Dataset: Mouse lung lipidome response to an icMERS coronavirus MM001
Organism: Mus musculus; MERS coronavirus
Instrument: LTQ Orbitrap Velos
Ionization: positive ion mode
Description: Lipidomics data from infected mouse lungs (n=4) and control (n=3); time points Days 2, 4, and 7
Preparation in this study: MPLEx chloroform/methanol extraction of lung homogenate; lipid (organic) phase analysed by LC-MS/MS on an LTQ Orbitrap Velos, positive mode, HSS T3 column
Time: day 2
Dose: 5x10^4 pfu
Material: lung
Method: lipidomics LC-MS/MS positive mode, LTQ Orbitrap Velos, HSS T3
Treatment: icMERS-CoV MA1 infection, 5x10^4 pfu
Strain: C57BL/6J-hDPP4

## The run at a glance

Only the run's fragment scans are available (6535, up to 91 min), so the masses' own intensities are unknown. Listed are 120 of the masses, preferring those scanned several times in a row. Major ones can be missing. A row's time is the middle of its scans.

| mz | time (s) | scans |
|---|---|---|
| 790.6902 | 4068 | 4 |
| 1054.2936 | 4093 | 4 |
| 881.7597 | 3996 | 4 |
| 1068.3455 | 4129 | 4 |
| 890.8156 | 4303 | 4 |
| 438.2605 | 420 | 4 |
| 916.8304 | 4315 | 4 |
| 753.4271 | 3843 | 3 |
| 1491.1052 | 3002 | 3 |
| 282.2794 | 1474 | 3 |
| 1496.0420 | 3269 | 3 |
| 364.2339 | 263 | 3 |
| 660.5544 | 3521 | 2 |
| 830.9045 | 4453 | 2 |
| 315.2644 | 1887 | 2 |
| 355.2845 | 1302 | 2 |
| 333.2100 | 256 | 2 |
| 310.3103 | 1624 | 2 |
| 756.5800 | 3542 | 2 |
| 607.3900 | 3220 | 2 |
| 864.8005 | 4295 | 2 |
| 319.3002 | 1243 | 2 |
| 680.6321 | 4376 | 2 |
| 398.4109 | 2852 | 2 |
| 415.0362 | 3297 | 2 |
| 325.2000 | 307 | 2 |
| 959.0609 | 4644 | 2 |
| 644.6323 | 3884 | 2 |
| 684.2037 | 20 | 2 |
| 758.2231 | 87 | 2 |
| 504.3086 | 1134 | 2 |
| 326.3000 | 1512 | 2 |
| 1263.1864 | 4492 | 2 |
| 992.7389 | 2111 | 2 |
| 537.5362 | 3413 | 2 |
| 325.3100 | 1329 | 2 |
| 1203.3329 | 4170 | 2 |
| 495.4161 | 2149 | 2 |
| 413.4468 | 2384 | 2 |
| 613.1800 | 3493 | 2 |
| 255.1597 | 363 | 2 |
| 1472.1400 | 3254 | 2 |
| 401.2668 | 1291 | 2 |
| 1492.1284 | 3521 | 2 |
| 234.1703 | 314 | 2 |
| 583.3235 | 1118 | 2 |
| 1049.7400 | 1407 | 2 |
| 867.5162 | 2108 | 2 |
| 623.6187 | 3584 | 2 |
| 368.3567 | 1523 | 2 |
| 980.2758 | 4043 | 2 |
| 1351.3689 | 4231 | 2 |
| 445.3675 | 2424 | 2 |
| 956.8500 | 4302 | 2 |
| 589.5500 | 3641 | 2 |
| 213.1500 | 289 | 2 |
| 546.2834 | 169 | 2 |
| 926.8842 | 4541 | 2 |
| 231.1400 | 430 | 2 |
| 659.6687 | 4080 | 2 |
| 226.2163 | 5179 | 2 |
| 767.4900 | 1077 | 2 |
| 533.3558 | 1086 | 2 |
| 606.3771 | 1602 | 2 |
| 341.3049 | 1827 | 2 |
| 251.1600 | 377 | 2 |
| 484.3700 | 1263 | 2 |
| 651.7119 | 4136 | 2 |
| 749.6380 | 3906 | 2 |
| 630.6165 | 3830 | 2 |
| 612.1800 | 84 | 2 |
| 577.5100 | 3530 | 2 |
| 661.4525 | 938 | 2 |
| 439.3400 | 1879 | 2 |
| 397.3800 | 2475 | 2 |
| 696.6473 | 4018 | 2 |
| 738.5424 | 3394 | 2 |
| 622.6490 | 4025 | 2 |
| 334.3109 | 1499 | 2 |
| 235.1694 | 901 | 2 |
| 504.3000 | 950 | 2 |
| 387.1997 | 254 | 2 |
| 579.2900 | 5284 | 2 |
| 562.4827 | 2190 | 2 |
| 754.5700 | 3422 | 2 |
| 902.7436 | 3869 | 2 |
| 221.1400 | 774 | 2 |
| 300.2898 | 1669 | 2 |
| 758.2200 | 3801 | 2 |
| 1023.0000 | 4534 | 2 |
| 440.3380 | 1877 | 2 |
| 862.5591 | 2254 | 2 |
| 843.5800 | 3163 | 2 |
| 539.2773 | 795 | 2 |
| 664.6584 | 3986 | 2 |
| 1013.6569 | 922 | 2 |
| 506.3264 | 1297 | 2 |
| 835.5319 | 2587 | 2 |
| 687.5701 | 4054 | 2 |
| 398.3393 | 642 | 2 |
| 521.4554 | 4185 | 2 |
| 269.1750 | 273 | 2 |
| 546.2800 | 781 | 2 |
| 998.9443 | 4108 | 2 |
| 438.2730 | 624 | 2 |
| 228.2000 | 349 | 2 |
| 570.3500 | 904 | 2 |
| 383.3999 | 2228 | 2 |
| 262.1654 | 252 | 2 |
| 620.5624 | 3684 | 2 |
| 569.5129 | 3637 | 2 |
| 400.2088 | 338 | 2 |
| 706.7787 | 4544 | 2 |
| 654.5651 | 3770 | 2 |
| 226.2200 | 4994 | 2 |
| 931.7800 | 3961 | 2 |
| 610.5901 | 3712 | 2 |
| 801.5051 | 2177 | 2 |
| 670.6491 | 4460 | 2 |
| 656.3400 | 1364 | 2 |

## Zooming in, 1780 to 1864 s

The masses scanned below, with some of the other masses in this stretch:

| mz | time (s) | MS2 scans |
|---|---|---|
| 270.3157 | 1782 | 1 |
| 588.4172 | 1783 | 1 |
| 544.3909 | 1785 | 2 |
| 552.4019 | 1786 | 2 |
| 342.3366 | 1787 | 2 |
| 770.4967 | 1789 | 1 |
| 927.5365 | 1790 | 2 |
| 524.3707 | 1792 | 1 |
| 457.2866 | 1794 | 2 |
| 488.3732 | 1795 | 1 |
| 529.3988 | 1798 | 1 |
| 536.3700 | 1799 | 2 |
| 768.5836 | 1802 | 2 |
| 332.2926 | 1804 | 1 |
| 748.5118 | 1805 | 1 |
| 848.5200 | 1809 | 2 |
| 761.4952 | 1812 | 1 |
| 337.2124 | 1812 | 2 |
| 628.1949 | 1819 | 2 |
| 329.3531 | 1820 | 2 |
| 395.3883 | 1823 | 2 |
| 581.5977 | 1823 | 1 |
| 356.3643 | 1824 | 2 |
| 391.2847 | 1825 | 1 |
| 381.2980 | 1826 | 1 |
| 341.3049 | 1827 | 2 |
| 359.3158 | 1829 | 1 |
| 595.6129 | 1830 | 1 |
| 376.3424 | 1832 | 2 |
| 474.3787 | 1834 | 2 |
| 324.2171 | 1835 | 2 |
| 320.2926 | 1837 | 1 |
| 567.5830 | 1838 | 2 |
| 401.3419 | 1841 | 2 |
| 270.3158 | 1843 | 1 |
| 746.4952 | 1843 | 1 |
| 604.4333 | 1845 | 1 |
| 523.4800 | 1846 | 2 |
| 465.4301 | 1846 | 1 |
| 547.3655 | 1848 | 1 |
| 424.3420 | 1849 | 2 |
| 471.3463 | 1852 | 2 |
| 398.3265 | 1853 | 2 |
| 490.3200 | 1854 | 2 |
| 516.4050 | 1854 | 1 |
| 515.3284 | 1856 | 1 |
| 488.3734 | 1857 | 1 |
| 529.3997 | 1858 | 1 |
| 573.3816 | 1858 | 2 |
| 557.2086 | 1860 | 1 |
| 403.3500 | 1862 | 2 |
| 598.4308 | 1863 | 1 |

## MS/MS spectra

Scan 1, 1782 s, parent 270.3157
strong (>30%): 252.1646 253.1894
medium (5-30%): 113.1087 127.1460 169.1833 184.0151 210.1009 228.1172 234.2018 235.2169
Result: Best ion formula, uncertain: C18H40N+.

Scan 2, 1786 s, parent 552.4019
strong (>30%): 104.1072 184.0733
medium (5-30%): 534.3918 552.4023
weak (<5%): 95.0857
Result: [M+H]+ of LPC 20:0, C28H58NO7P (rule-based lipid annotation).
Annotated peaks: 552.4023 C28H59NO7P+ precursor | 534.3918 C28H57NO6P+ | 184.0733 C5H15NO4P+ | 104.1072 C5H14NO+

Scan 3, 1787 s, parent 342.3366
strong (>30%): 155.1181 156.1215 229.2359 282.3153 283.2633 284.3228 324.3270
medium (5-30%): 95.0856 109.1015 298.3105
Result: Best ion formula, uncertain: C21H44NO2+.
Annotated peaks: 324.3270 C21H42NO+ | 298.3105 C19H40NO+ | 283.2633 C18H35O2+ | 282.3153 C19H40N+ | 109.1015 C8H13+ | 95.0856 C7H11+

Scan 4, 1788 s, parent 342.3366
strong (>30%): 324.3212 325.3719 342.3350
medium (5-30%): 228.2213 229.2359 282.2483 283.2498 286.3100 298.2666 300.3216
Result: Best ion formula, uncertain: C21H44NO2+.

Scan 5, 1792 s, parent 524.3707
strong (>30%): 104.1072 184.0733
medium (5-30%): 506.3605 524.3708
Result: lysophosphatidylcholine; LPC 18:0; C26H54NO7P; [M+H]+. Branching and the place of the chain on the backbone are not determined.
Annotated peaks: 524.3708 C26H55NO7P+ precursor | 506.3605 C26H53NO6P+ | 184.0733 C5H15NO4P+ | 104.1072 C5H14NO+

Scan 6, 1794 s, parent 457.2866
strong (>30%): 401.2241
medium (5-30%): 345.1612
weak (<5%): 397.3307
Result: Neutral losses: C4H8 to 401.2241. Candidate ion formulas, none certain: C30H37N2O2+ 0.08.

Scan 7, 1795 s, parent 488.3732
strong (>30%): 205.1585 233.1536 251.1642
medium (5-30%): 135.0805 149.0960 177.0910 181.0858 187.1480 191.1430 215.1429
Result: Ion C30H50NO4+, likely [M+NH4]+ of C30H46O4; structure open.
Annotated peaks: 251.1642 C15H23O3+ | 233.1536 C15H21O2+ | 215.1429 C15H19O+ | 205.1585 C14H21O+ | 191.1430 C13H19O+ | 187.1480 C14H19+ | 181.0858 C10H13O3+ | 177.0910 C11H13O2+ | 149.0960 C10H13O+ | 135.0805 C9H11O+

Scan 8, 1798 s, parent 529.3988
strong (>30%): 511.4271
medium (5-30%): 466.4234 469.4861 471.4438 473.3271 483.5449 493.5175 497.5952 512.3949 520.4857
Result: Ion formula C32H53N2O4+; adduct and structure open. Another ion of the same compound would help confirm this.

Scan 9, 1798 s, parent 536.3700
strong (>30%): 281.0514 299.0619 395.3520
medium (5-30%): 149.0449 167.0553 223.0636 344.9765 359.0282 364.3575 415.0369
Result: Lipid: LPE 22:1 (C27H54NO7P, [M+H]+).
Annotated peaks: 395.3520 C25H47O3+ | 364.3575 C24H46NO+

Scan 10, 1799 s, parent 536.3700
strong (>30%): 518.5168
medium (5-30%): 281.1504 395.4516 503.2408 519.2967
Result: Ion formula C27H55NO7P+; adduct and structure open. This scan alone may not settle the call. Much of the strong signal is not assigned to this ion.

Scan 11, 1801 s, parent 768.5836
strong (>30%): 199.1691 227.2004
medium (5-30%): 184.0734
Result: Likely CCCCCCCCCCCC(=O)OCCOCCOCCOCCOCCOCCOCCOCCOCCOC(=O)CCCCCCCCC or a close isomer (C40H78O12, [M+NH4]+). Likely class: Glycerolipids.
Annotated peaks: 227.2004 C14H27O2+ | 199.1691 C12H23O2+

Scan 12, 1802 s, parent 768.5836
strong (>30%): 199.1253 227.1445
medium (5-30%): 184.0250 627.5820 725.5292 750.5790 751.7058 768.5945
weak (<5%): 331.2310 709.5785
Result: Ion formula C40H82NO12+; adduct and structure open. Likely class: Glycerolipids. This scan alone may not settle the call.
Annotated peaks: 750.5790 C40H80NO11+ | 709.5785 C39H81O10+ | 227.1445 C16H19O+ | 184.0250 C7H6NO5+

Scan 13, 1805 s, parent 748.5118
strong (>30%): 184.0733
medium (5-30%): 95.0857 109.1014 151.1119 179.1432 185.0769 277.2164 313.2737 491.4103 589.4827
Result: Likely the lipid PS 33:1 (C39H74NO10P, [M+H]+).
Annotated peaks: 589.4827 C37H65O5+ | 491.4103 C31H55O4+ | 313.2737 C19H37O3+ | 277.2164 C18H29O2+ | 184.0733 C5H15NO4P+ | 179.1432 C12H19O+ | 151.1119 C10H15O+ | 109.1014 C8H13+ | 95.0857 C7H11+

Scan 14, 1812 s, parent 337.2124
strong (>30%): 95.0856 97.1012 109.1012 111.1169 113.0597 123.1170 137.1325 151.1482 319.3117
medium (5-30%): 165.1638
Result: Low-mass fragments fit 165.1638 C12H21+, 151.1482 C11H19+, 137.1325 C10H17+, 123.1170 C9H15+, 111.1169 C8H15+, 109.1012 C8H13+, 97.1012 C7H13+, 95.0856 C7H11+.

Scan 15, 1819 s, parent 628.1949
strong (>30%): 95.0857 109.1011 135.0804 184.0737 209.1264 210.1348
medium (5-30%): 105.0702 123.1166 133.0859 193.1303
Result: Low-mass fragments fit 123.1166 C9H15+, 109.1011 C8H13+, 105.0702 C8H9+, 95.0857 C7H11+.

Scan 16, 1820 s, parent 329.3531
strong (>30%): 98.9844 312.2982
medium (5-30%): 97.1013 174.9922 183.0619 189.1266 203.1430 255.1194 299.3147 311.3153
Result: Low-mass fragments fit 97.1013 C7H13+.

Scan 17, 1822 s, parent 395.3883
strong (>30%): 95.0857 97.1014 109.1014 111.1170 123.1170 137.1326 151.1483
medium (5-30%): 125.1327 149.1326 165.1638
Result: Ion C26H51O2+, likely [M+H]+ of C26H50O2; structure open.
Annotated peaks: 165.1638 C12H21+ | 151.1483 C11H19+ | 149.1326 C11H17+ | 137.1326 C10H17+ | 125.1327 C9H17+ | 123.1170 C9H15+ | 111.1170 C8H15+ | 109.1014 C8H13+ | 97.1014 C7H13+ | 95.0857 C7H11+

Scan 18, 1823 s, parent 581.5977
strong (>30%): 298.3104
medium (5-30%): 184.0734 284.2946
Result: Candidate ion formulas, none certain: C37H77N2O2+ 0.33.

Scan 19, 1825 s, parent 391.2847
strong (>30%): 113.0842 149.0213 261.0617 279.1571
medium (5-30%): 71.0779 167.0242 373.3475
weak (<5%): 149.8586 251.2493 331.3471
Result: Best ion formula, uncertain: C24H39O4+. Much of the strong signal is not assigned to this ion.

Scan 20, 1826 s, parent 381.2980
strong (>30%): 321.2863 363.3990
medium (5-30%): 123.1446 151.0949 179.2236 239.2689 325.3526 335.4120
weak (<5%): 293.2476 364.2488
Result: Ion formula C21H42NaO4+; adduct and structure open. Another ion of the same compound would help confirm this.

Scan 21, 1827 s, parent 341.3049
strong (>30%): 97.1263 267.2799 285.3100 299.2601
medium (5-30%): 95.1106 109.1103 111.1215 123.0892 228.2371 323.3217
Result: Best ion formula, uncertain: C21H41O3+.

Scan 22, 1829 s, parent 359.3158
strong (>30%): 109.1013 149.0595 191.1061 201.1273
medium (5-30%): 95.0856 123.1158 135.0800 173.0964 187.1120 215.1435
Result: Ion formula C21H43O4+; adduct and structure open.

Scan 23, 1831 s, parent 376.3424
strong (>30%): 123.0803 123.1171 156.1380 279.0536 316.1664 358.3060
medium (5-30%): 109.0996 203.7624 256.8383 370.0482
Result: Best ion formula, uncertain: C21H46NO4+. Another ion of the same compound would help confirm this.

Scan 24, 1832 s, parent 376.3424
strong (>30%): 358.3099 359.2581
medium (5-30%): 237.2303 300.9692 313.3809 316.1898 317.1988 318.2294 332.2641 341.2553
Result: Best ion formula, uncertain: C21H46NO4+. Another ion of the same compound would help confirm this.

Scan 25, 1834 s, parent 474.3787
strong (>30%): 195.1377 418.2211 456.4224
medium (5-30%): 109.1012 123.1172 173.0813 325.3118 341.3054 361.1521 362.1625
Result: Low-mass fragments fit 123.1172 C9H15+, 109.1012 C8H13+.

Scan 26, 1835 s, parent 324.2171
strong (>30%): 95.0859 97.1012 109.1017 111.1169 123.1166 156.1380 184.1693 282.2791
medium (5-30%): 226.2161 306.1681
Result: Best ion formula, uncertain: C18H30NO4+. This scan alone may not settle the call.
Annotated peaks: 226.2161 C14H28NO+ | 184.1693 C11H22NO+ | 156.1380 C9H18NO+ | 123.1166 C9H15+ | 111.1169 C8H15+ | 109.1017 C8H13+ | 97.1012 C7H13+ | 95.0859 C7H11+

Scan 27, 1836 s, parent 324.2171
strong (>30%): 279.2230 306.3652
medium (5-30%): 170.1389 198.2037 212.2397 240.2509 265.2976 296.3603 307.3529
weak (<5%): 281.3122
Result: Best ion formula, uncertain: C18H30NO4+. This scan alone may not settle the call.

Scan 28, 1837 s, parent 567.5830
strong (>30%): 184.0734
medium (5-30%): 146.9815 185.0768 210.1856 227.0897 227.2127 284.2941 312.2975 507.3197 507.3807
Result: Unknown.

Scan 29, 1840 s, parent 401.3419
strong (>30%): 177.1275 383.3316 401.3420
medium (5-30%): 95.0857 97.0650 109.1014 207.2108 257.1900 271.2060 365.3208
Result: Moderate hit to 7-alpha-hydroxy-4-cholesten-3-one, CC(C)CCCC(C)C1CCC2C3C(O)CC4=CC(=O)CCC4(C)C3CCC12C; C27H44O2 as [M+H]+. The formula is firmer than the structure. Alternative with the same formula: 7alpha-Hydroxy-4-cholesten-3-one (CC(C)CCCC(C)C1CCC2C3C(O)C=C4CC(=O)CCC4(C)C3CCC12C). (Lipids and lipid-like molecules / Steroids and steroid derivatives).
Annotated peaks: 401.3420 C27H45O2+ precursor | 383.3316 C27H43O+ | 365.3208 C27H41+ | 271.2060 C19H27O+ | 257.1900 C18H25O+ | 207.2108 C15H27+ | 177.1275 C12H17O+ | 109.1014 C8H13+ | 97.0650 C6H9O+ | 95.0857 C7H11+

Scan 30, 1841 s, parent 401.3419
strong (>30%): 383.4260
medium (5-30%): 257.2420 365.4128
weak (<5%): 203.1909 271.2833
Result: Ion formula C27H45O2+; adduct and structure open. This scan alone may not settle the call. Much of the strong signal is not assigned to this ion.

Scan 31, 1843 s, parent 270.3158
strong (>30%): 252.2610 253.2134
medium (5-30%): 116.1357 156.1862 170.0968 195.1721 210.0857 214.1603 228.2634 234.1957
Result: Best ion formula, uncertain: C18H40N+. Much of the strong signal is not assigned to this ion.

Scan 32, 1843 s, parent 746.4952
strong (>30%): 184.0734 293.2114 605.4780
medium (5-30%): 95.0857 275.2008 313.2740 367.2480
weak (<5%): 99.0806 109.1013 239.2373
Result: Best ion formula, uncertain: C39H73NO10P+. Likely class: Glycerophospholipids.
Annotated peaks: 605.4780 C37H65O6+ | 367.2480 C21H35O5+ | 313.2740 C19H37O3+ | 293.2114 C18H29O3+ | 275.2008 C18H27O2+ | 239.2373 C16H31O+ | 184.0734 C5H15NO4P+ | 109.1013 C8H13+ | 99.0806 C6H11O+ | 95.0857 C7H11+

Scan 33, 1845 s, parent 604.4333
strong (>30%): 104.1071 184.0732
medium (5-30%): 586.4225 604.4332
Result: Fragments are those of a lysophosphatidylcholine. Mass fits LPC 24:2, C32H62NO7P, as [M+H]+.
Annotated peaks: 604.4332 C32H63NO7P+ precursor | 586.4225 C32H61NO6P+ | 184.0732 C5H15NO4P+ | 104.1071 C5H14NO+

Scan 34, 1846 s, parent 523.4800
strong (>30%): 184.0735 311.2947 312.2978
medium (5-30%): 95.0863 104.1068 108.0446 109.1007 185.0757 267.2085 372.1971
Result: Low-mass fragments fit 104.1068 C5H14NO+, 95.0863 C7H11+.

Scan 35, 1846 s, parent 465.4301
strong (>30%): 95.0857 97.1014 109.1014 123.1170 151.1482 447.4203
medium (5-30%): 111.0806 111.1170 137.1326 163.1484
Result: Ion formula C30H57O3+; adduct and structure open.
Annotated peaks: 447.4203 C30H55O2+ | 163.1484 C12H19+ | 151.1482 C11H19+ | 137.1326 C10H17+ | 123.1170 C9H15+ | 111.1170 C8H15+ | 111.0806 C7H11O+ | 109.1014 C8H13+ | 97.1014 C7H13+ | 95.0857 C7H11+

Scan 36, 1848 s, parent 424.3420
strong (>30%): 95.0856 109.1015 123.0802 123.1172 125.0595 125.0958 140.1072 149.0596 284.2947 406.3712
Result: Low-mass fragments fit 123.1172 C9H15+, 109.1015 C8H13+, 95.0856 C7H11+.

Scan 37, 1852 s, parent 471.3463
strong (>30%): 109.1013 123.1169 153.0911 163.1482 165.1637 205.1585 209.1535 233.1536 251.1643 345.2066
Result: Ion C30H47O4+, likely [M+H]+ of C30H46O4; structure open.
Annotated peaks: 345.2066 C21H29O4+ | 251.1643 C15H23O3+ | 233.1536 C15H21O2+ | 209.1535 C13H21O2+ | 205.1585 C14H21O+ | 165.1637 C12H21+ | 163.1482 C12H19+ | 153.0911 C9H13O2+ | 123.1169 C9H15+ | 109.1013 C8H13+

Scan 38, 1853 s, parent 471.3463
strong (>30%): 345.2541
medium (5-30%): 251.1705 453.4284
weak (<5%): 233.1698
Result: Ion formula C30H47O4+; adduct and structure open. This scan alone may not settle the call. Much of the strong signal is not assigned to this ion.

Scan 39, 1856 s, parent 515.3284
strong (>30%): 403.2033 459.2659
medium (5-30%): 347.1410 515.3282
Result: Ion C31H48O4P+, likely [M+H]+ of C31H47O4P; structure open.
Annotated peaks: 515.3282 C31H48O4P+ precursor | 459.2659 C27H40O4P+ | 403.2033 C23H32O4P+ | 347.1410 C19H24O4P+

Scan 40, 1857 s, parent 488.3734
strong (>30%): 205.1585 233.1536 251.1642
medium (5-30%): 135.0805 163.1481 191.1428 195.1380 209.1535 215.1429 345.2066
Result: Elutes with scan 37, and the two masses fit one molecule, C30H46O4, as [M+H]+ there and [M+NH4]+ here. The ion is then C30H50NO4+.
Annotated peaks: 345.2066 C21H29O4+ | 251.1642 C15H23O3+ | 233.1536 C15H21O2+ | 215.1429 C15H19O+ | 209.1535 C13H21O2+ | 205.1585 C14H21O+ | 195.1380 C12H19O2+ | 191.1428 C13H19O+ | 163.1481 C12H19+ | 135.0805 C9H11O+

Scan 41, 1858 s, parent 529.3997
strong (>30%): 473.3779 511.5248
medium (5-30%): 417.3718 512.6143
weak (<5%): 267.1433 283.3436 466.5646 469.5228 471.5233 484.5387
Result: Ion formula C32H53N2O4+; adduct and structure open. Another ion of the same compound would help confirm this.
Annotated peaks: 473.3779 C29H49N2O3+

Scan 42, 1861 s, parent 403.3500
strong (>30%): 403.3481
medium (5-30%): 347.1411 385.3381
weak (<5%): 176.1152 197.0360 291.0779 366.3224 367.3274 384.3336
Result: Neutral losses: H2O to 385.3381, 2 H2O to 367.3274.

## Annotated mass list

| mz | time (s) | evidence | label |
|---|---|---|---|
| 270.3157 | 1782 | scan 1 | tentatively C18H40N+ |
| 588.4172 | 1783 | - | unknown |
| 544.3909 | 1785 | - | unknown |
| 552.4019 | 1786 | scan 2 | LPC 20:0, C28H58NO7P [M+H]+ |
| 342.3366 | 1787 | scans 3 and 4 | tentatively C21H44NO2+ |
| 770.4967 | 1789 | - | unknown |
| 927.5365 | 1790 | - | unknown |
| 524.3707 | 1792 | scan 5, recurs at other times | LPC 18:0, C26H54NO7P [M+H]+ (perhaps background, or a peak's tail) |
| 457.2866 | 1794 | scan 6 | unknown |
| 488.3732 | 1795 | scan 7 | probably C30H46O4 [M+NH4]+ |
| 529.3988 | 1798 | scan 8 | probably C32H53N2O4+ |
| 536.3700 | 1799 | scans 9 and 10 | LPE 22:1, C27H54NO7P [M+H]+ |
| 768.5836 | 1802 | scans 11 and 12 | likely CCCCCCCCCCCC(=O)OCCOCCOCCOCCOCCOCCOCCOCCOCCOC(=O)CCCCCCCCC or an isomer, C40H78O12 [M+NH4]+, usually a lab contaminant |
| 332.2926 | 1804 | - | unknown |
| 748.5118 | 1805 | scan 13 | likely PS 33:1, C39H74NO10P [M+H]+ |
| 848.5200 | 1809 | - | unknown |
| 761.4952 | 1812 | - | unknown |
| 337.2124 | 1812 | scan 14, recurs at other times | unknown (perhaps background, or a peak's tail) |
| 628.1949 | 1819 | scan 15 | unknown |
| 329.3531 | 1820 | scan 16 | unknown |
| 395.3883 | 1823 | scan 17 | probably C26H50O2 [M+H]+ |
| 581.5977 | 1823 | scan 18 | unknown |
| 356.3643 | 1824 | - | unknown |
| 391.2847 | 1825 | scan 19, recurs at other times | tentatively C24H39O4+ (the spectrum may be mixed) (perhaps background, or a peak's tail) |
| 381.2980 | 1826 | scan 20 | probably C21H42NaO4+ |
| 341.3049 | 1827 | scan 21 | tentatively C21H41O3+ |
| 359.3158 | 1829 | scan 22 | probably C21H43O4+ |
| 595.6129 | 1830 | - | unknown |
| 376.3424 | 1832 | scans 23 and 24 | tentatively C21H46NO4+ |
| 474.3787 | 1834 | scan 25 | unknown |
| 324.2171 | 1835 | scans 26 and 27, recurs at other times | tentatively C18H30NO4+ (perhaps background, or a peak's tail) |
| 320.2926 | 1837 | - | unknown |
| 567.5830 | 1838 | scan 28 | unknown |
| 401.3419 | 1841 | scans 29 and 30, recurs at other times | tentatively 7-alpha-hydroxy-4-cholesten-3-one or an isomer, C27H44O2 [M+H]+ (perhaps background, or a peak's tail) |
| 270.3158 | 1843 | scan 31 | tentatively C18H40N+ (the spectrum may be mixed) |
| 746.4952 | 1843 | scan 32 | tentatively C39H73NO10P+ |
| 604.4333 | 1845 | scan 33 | LPC 24:2, C32H62NO7P [M+H]+ |
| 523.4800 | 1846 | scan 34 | unknown |
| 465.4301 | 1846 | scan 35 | C30H57O3+ |
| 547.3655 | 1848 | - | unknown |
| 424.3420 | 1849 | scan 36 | unknown |
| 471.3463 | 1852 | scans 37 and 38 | probably C30H46O4 [M+H]+ |
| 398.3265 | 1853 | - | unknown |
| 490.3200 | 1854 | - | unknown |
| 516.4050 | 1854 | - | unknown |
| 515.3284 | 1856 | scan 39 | probably C31H47O4P [M+H]+ |
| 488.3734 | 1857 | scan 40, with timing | probably [M+NH4]+ of the molecule that gives 471.3463 (C30H46O4) |
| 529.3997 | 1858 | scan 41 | probably C32H53N2O4+ |
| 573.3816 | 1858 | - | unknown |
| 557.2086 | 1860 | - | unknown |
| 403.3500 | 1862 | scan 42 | unknown |
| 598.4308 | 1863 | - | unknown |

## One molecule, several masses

- At 1852 s, 2 masses probably come from one molecule, C30H46O4: 471.3463 [M+H]+ and 488.3734 [M+NH4]+.